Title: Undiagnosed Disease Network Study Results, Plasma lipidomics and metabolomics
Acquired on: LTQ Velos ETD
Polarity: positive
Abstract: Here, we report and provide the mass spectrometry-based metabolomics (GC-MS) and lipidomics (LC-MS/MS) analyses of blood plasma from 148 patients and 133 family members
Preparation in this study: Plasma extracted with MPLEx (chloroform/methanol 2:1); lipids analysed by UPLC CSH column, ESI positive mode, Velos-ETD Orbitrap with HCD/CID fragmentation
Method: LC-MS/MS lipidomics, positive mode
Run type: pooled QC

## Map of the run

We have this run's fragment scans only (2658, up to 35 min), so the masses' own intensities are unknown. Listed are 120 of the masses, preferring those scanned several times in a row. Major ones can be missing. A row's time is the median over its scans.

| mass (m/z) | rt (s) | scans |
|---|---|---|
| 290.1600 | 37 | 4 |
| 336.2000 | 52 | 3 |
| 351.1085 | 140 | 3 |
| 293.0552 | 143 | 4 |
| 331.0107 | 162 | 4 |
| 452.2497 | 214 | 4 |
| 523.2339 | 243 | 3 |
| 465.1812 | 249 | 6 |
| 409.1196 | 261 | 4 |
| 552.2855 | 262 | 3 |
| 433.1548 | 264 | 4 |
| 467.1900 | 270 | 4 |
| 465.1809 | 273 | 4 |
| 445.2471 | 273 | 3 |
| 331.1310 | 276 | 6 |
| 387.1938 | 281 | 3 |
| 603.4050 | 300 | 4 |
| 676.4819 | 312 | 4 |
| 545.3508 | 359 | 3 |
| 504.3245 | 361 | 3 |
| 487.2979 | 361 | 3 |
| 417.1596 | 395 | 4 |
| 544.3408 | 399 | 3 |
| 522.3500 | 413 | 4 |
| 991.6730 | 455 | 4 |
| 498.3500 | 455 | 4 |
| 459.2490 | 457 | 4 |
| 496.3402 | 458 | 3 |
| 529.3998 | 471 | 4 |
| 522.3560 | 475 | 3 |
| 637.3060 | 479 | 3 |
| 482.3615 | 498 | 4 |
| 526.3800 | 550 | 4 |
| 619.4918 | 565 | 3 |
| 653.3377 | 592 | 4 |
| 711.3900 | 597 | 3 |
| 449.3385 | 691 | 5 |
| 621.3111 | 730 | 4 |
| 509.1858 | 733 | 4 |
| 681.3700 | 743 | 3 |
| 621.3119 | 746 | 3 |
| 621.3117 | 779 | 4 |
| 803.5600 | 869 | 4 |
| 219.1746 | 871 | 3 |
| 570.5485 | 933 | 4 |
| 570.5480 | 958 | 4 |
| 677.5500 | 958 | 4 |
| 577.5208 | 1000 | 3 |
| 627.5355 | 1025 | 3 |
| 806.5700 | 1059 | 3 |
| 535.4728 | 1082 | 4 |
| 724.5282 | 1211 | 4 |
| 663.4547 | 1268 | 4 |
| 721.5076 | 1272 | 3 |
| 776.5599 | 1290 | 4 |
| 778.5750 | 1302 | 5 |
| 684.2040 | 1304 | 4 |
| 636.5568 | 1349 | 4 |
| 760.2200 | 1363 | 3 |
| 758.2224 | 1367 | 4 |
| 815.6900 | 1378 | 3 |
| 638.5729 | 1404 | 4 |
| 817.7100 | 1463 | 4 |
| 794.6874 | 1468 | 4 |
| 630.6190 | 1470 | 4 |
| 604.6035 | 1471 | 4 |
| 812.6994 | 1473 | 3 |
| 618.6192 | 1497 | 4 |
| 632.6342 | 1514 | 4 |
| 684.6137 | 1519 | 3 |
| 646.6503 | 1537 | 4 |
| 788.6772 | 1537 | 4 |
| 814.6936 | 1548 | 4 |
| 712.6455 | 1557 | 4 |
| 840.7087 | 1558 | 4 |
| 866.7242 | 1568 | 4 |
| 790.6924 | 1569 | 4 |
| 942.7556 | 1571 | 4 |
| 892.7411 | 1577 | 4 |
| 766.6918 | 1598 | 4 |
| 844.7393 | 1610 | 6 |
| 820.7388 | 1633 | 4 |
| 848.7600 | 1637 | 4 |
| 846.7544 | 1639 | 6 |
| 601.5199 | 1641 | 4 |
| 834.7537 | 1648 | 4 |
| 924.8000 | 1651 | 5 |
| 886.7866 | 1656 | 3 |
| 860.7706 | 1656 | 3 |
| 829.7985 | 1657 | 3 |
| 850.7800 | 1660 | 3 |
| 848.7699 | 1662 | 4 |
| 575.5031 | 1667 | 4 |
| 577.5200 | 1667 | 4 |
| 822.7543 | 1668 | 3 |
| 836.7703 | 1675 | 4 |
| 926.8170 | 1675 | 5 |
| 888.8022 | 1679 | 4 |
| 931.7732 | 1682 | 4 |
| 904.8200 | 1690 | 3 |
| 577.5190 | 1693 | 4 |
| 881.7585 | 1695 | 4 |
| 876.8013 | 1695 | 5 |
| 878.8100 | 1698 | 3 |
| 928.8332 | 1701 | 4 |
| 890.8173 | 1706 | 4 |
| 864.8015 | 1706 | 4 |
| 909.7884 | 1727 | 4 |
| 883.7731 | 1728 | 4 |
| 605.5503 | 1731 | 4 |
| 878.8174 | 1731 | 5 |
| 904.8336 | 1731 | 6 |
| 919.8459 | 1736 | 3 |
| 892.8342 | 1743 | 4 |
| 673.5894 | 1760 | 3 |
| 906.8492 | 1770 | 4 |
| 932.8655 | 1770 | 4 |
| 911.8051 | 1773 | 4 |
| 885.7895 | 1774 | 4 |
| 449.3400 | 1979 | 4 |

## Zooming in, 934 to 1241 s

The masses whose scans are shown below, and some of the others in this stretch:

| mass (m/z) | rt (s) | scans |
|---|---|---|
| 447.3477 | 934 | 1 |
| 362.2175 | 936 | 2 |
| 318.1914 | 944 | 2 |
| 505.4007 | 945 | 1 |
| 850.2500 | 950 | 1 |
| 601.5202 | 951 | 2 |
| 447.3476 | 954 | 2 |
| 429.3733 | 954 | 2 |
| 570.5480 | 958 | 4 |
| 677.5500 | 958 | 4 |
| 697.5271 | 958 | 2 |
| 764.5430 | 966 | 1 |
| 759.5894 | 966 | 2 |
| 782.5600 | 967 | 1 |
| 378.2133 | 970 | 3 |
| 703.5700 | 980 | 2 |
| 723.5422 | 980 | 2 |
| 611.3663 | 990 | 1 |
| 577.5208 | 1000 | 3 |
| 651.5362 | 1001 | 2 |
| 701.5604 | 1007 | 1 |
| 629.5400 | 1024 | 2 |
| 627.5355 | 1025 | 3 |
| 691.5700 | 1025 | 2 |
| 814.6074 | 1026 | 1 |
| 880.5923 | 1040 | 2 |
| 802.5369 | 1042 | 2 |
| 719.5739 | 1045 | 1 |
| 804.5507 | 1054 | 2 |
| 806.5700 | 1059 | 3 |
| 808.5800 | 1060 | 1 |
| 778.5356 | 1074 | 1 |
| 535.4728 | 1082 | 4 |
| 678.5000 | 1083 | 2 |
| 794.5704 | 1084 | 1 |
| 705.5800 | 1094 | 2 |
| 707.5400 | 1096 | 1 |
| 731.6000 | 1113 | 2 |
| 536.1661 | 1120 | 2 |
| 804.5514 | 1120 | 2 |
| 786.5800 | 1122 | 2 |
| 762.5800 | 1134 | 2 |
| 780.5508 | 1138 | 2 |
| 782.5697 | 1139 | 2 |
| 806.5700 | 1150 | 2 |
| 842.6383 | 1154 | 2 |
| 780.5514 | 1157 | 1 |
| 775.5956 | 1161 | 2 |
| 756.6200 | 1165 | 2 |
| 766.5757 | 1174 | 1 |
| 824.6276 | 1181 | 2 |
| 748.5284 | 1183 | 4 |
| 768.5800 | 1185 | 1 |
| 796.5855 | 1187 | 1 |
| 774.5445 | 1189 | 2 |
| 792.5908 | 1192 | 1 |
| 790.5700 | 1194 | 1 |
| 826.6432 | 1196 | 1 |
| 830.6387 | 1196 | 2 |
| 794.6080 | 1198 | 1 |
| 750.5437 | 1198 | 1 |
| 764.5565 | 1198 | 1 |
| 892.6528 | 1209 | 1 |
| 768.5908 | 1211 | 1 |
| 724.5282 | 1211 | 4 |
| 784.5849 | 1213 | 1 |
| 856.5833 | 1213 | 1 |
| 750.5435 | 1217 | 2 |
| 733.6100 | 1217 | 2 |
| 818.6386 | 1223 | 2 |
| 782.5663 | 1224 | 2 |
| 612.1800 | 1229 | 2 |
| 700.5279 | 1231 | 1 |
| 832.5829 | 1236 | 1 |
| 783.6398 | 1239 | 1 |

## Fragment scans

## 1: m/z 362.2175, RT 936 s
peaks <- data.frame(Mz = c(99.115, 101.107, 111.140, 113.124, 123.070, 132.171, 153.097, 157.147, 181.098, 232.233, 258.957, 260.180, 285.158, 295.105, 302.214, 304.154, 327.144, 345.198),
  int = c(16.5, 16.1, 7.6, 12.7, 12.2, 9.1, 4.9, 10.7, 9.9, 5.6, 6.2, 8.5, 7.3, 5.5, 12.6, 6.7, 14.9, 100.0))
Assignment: Ion formula C17H32NO7+; adduct and structure open. This scan alone may not settle the call. Some main peaks are unassigned, so the spectrum may be mixed.

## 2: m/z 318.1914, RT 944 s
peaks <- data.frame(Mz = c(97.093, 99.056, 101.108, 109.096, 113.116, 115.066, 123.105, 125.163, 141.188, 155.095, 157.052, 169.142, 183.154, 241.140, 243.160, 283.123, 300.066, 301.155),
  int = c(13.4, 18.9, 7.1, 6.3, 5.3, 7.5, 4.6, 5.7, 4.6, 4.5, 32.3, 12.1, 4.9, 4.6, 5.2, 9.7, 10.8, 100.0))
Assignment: Ion formula C15H28NO6+; adduct and structure open. This scan alone may not settle the call. Some main peaks are unassigned, so the spectrum may be mixed.

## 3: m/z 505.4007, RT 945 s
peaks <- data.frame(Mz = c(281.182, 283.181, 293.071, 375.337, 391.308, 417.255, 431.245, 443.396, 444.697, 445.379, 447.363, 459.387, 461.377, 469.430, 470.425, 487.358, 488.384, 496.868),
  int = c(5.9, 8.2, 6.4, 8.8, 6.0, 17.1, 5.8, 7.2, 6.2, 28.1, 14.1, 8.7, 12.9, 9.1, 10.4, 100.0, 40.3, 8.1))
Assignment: Best ion formula, uncertain: C30H53N2O4+. This scan alone may not settle the call.

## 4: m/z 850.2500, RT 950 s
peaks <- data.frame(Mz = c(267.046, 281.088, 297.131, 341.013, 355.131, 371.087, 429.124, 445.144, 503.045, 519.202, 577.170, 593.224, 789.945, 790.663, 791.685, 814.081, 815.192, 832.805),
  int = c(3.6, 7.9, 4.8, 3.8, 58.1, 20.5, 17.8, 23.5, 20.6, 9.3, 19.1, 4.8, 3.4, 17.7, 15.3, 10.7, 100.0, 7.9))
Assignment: Likely siloxane background ion. This scan alone may not settle the call.

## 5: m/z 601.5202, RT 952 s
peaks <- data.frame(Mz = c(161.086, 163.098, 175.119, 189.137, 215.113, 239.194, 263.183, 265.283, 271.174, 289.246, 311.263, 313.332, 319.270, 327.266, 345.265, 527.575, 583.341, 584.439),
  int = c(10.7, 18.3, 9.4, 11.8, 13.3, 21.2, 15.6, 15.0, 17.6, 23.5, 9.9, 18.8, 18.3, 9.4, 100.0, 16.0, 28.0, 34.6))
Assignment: Ion formula C39H69O4+; adduct and structure open. This scan alone may not settle the call.

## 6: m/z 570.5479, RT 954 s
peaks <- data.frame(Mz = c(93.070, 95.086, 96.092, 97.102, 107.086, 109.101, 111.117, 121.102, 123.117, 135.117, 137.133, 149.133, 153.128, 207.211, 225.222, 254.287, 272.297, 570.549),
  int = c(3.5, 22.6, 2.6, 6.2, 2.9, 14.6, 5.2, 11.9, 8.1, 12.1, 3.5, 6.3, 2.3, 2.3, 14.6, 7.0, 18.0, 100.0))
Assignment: Fragments with one fitting formula: 153.128 C10H17O+, 149.133 C11H17+, 137.133 C10H17+, 135.117 C10H15+, 123.117 C9H15+, 121.102 C9H13+, 111.117 C8H15+, 109.101 C8H13+, 107.086 C8H11+, 97.102 C7H13+, 95.086 C7H11+, 93.070 C7H9+.

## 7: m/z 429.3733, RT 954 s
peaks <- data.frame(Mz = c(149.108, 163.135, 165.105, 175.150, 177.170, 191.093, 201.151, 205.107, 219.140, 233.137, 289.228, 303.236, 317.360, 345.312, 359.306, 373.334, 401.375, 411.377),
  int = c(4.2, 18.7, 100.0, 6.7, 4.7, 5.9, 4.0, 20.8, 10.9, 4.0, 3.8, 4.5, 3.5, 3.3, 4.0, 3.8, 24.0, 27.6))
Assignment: Ion formula C29H49O2+; adduct and structure open. This scan alone may not settle the call. Some main peaks are unassigned, so the spectrum may be mixed.

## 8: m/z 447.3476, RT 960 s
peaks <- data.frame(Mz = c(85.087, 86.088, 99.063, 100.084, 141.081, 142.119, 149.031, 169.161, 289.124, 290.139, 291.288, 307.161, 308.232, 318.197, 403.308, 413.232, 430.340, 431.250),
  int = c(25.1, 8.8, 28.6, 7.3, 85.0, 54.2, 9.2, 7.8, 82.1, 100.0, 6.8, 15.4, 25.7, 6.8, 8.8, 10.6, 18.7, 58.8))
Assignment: Best ion formula, uncertain: C28H47O4+. This scan alone may not settle the call. Some main peaks are unassigned, so the spectrum may be mixed.

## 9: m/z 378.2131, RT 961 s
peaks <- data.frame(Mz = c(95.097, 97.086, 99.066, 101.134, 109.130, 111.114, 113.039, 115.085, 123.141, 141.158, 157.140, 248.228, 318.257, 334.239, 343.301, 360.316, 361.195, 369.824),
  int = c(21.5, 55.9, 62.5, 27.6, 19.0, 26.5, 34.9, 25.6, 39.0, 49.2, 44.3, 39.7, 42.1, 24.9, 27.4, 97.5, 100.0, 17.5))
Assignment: Fragments with one fitting formula: 113.039 C9H5+.

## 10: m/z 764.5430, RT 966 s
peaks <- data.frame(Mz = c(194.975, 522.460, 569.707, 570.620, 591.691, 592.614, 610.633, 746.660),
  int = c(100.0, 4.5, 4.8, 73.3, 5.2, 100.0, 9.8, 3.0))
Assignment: Best ion formula, uncertain: C40H79NO10P+. This scan alone may not settle the call. Some main peaks are unassigned, so the spectrum may be mixed.

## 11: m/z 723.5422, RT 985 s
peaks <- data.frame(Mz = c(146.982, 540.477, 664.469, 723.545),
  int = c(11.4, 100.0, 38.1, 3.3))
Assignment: A weak lead: SM 34:2;O2, C39H77N2O6P, [M+Na]+.
Assigned peaks: 723.545 C39H77N2NaO6P+ precursor; 664.469 C36H68NNaO6P+ loss of C3H9N; 146.982 C2H5NaO4P+

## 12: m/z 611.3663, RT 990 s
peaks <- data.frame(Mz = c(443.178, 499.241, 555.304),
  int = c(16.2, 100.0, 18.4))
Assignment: Best ion formula, uncertain: C40H52O3P+. Likely class: Benzene and substituted derivatives.
Assigned peaks: 555.304 C36H44O3P+ loss of C4H8; 499.241 C32H36O3P+ loss of C8H16; 443.178 C28H28O3P+ loss of C12H24
Structure candidates for C40H51O3P [M+H]+, most likely first: CC(C)(C)c1ccc(OP(Oc2ccc(-c3ccccc3)cc2)Oc2ccc(C(C)(C)C)cc2C(C)(C)C)c(C(C)(C)C)c1 (in silico), p=10%; something else, p=90%

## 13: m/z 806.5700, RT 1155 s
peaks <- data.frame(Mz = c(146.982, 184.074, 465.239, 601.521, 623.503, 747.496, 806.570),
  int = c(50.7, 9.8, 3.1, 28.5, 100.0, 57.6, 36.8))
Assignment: Likely the lipid PC 36:3 (C44H82NO8P, [M+Na]+).
Assigned peaks: 806.570 C44H82NNaO8P+ precursor; 747.496 C41H73NaO8P+ loss of C3H9N; 601.521 C39H69O4+; 146.982 C2H5NaO4P+

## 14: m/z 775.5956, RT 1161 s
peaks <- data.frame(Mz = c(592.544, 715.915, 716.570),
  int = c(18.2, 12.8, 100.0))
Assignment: Likely the lipid PC 34:2 (C42H80NO8P, [M+NH4]+). This scan alone may not settle the call.

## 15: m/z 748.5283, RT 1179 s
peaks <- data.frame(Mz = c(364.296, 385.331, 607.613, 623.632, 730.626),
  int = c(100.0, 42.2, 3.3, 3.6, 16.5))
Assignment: Best ion formula, uncertain: C43H75NO7P+. This scan alone may not settle the call.

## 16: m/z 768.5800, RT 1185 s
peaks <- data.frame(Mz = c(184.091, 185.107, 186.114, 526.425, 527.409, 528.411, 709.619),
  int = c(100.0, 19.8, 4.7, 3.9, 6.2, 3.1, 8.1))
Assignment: Best ion formula, uncertain: C44H81NO7P+. The selected precursor is its M+2 isotope peak.

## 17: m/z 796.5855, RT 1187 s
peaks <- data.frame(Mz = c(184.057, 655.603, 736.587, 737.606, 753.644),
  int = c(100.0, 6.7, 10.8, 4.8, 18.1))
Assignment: Best ion formula, uncertain: C45H83NO8P+. This scan alone may not settle the call.

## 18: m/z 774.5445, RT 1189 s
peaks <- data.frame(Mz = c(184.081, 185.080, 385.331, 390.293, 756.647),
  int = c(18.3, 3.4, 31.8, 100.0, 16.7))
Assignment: Best ion formula, uncertain: C45H77NO7P+. This scan alone may not settle the call.
Assigned peaks: 385.331 C23H45O4+

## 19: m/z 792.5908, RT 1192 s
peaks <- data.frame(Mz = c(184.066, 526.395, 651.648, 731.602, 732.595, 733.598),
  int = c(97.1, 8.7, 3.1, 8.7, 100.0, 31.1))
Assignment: Best ion formula, uncertain: C46H83NO7P+. This scan alone may not settle the call.

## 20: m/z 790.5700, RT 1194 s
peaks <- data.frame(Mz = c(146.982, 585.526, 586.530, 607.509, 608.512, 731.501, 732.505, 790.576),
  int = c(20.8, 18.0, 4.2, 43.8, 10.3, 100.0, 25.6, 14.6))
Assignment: C44H82NNaO7P+; most likely C44H82NO7P as [M+Na]+. No structure assigned.
Assigned peaks: 790.576 C44H82NNaO7P+ precursor; 731.501 C41H73NaO7P+ loss of C3H9N; 585.526 C39H69O3+; 146.982 C2H5NaO4P+

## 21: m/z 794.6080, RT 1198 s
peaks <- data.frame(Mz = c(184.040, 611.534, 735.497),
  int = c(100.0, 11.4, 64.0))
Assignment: A weak lead: PC 38:3, C46H86NO8P, [M+H-H2O]+. This scan alone may not settle the call.
Assigned peaks: 184.040 C11H6NO2+

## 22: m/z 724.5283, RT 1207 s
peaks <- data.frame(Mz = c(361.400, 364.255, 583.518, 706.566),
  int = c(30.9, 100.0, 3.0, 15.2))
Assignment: Best ion formula, uncertain: C41H75NO7P+.

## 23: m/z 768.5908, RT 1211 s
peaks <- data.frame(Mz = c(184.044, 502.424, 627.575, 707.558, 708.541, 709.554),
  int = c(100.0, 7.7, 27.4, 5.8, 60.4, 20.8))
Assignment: Best ion formula, uncertain: C44H83NO7P+. Likely class: Glycerophospholipids. This scan alone may not settle the call.
Assigned peaks: 709.554 C42H78O6P+ loss of C2H5NO; 627.575 C42H75O3+ loss of C2H8NO4P

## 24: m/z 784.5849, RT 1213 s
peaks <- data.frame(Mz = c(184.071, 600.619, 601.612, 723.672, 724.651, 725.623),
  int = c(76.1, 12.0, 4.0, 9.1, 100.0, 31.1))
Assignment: Best ion formula, uncertain: C44H83NO8P+.

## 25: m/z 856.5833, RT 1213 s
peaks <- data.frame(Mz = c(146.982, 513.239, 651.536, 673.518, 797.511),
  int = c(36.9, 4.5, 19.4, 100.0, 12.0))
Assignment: A weak lead: PC 40:6, C48H84NO8P, [M+Na]+.
Assigned peaks: 797.511 C45H75NaO8P+ loss of C3H9N; 513.239 C27H39NaO6P+; 146.982 C2H5NaO4P+

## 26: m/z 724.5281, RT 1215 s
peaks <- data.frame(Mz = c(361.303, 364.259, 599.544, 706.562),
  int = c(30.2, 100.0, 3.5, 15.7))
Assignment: Best ion formula, uncertain: C41H75NO7P+.

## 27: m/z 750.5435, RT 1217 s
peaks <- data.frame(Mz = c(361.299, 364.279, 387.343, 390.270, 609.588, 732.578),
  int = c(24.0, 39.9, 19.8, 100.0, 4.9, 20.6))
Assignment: Best ion formula, uncertain: C43H77NO7P+.
Assigned peaks: 361.299 C23H39NO2+•

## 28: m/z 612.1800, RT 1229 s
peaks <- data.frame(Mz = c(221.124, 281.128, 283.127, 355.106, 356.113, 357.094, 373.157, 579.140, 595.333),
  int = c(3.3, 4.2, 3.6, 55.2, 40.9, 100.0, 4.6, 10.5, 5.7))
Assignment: Likely siloxane background ion. This scan alone may not settle the call.

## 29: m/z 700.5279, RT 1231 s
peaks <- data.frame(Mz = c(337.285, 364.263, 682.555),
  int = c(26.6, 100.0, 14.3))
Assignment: Ion formula C39H75NO7P+; adduct and structure open. Likely class: Glycerophospholipids. This scan alone may not settle the call.

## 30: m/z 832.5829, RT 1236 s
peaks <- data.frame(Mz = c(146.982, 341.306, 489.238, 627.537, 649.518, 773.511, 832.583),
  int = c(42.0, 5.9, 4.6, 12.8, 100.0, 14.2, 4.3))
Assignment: A weak lead: PC 38:4, C46H84NO8P, [M+Na]+.
Assigned peaks: 832.583 C46H84NNaO8P+ precursor; 773.511 C43H75NaO8P+ loss of C3H9N; 627.537 C41H71O4+; 489.238 C25H39NaO6P+; 341.306 C21H41O3+; 146.982 C2H5NaO4P+

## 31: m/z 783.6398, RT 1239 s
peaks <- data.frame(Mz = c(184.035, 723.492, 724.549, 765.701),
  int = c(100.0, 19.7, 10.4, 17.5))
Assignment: Best ion formula, uncertain: C45H88N2O6P+. This scan alone may not settle the call.

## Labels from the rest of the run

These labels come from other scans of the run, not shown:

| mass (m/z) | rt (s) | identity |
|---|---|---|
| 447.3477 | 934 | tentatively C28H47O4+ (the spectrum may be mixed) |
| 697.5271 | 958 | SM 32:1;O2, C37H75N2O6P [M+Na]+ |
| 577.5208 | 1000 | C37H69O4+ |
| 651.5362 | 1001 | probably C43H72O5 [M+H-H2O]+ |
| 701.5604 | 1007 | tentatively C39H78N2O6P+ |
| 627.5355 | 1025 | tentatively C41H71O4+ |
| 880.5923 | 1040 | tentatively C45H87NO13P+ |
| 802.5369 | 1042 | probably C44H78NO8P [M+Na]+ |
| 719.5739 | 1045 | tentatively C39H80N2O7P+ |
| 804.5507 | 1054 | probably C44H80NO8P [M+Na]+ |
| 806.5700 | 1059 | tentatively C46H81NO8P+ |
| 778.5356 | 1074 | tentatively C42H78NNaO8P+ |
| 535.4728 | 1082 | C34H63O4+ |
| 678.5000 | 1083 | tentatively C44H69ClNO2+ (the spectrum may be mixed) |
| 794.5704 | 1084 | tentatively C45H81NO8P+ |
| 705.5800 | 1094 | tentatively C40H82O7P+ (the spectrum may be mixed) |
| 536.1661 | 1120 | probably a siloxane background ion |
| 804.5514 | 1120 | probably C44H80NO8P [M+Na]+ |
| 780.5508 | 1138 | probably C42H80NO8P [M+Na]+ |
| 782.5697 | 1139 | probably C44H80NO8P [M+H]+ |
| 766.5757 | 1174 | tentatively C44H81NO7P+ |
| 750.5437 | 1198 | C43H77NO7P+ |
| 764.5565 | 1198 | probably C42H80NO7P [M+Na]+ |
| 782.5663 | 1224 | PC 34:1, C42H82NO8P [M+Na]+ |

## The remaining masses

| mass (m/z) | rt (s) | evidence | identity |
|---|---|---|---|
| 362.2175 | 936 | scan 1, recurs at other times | probably C17H32NO7+ (the spectrum may be mixed) (perhaps background, or a peak's tail) |
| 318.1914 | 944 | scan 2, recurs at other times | probably C15H28NO6+ (the spectrum may be mixed) (perhaps background, or a peak's tail) |
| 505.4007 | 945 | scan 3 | tentatively C30H53N2O4+ |
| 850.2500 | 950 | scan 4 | probably a siloxane background ion |
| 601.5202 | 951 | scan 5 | probably C39H69O4+ |
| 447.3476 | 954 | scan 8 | tentatively C28H47O4+ (the spectrum may be mixed) |
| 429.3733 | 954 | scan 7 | probably C29H49O2+ (the spectrum may be mixed) |
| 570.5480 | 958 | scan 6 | unknown |
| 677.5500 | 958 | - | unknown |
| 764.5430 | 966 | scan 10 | tentatively C40H79NO10P+ (the spectrum may be mixed) |
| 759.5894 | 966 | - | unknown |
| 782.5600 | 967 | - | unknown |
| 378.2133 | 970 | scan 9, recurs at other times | unknown (perhaps background, or a peak's tail) |
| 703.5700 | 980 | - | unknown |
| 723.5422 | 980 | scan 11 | tentatively SM 34:2;O2, C39H77N2O6P [M+Na]+ |
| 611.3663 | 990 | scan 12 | tentatively C40H52O3P+ |
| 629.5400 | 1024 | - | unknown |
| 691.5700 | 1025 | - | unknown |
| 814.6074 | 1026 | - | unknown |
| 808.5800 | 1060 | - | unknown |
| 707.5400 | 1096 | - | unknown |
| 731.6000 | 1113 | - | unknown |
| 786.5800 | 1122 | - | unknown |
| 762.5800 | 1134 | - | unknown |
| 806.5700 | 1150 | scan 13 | likely PC 36:3, C44H82NO8P [M+Na]+ |
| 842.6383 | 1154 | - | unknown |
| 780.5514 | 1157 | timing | probably [M+Na]+ of the molecule that gives 775.5956 (likely PC 34:2) |
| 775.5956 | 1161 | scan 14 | likely PC 34:2, C42H80NO8P [M+NH4]+ |
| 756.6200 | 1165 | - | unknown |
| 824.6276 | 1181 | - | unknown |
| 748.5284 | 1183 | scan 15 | tentatively C43H75NO7P+ |
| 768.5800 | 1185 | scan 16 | perhaps an isotope peak of C44H81NO7P+ |
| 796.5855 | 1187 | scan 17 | tentatively C45H83NO8P+ |
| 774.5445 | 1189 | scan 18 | tentatively C45H77NO7P+ |
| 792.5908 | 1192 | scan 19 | tentatively C46H83NO7P+ |
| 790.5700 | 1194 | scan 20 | probably C44H82NO7P [M+Na]+ |
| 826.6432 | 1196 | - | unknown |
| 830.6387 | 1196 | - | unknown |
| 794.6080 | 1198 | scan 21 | tentatively PC 38:3, C46H86NO8P [M+H-H2O]+ |
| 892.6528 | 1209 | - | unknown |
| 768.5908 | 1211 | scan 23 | tentatively C44H83NO7P+ |
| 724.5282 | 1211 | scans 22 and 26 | tentatively C41H75NO7P+ |
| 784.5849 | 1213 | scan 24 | tentatively C44H83NO8P+ |
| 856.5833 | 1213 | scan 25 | tentatively PC 40:6, C48H84NO8P [M+Na]+ |
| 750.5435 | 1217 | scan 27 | tentatively C43H77NO7P+ |
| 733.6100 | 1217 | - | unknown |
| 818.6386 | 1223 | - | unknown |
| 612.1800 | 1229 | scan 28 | probably a siloxane background ion |
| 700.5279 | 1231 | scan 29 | probably C39H75NO7P+ |
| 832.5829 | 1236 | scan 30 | tentatively PC 38:4, C46H84NO8P [M+Na]+ |
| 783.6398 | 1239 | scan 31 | tentatively C45H88N2O6P+ |

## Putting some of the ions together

- At 1161 s, 2 masses probably come from one molecule, likely PC 34:2 (C42H80NO8P): 775.5956 [M+NH4]+ and 780.5514 [M+Na]+.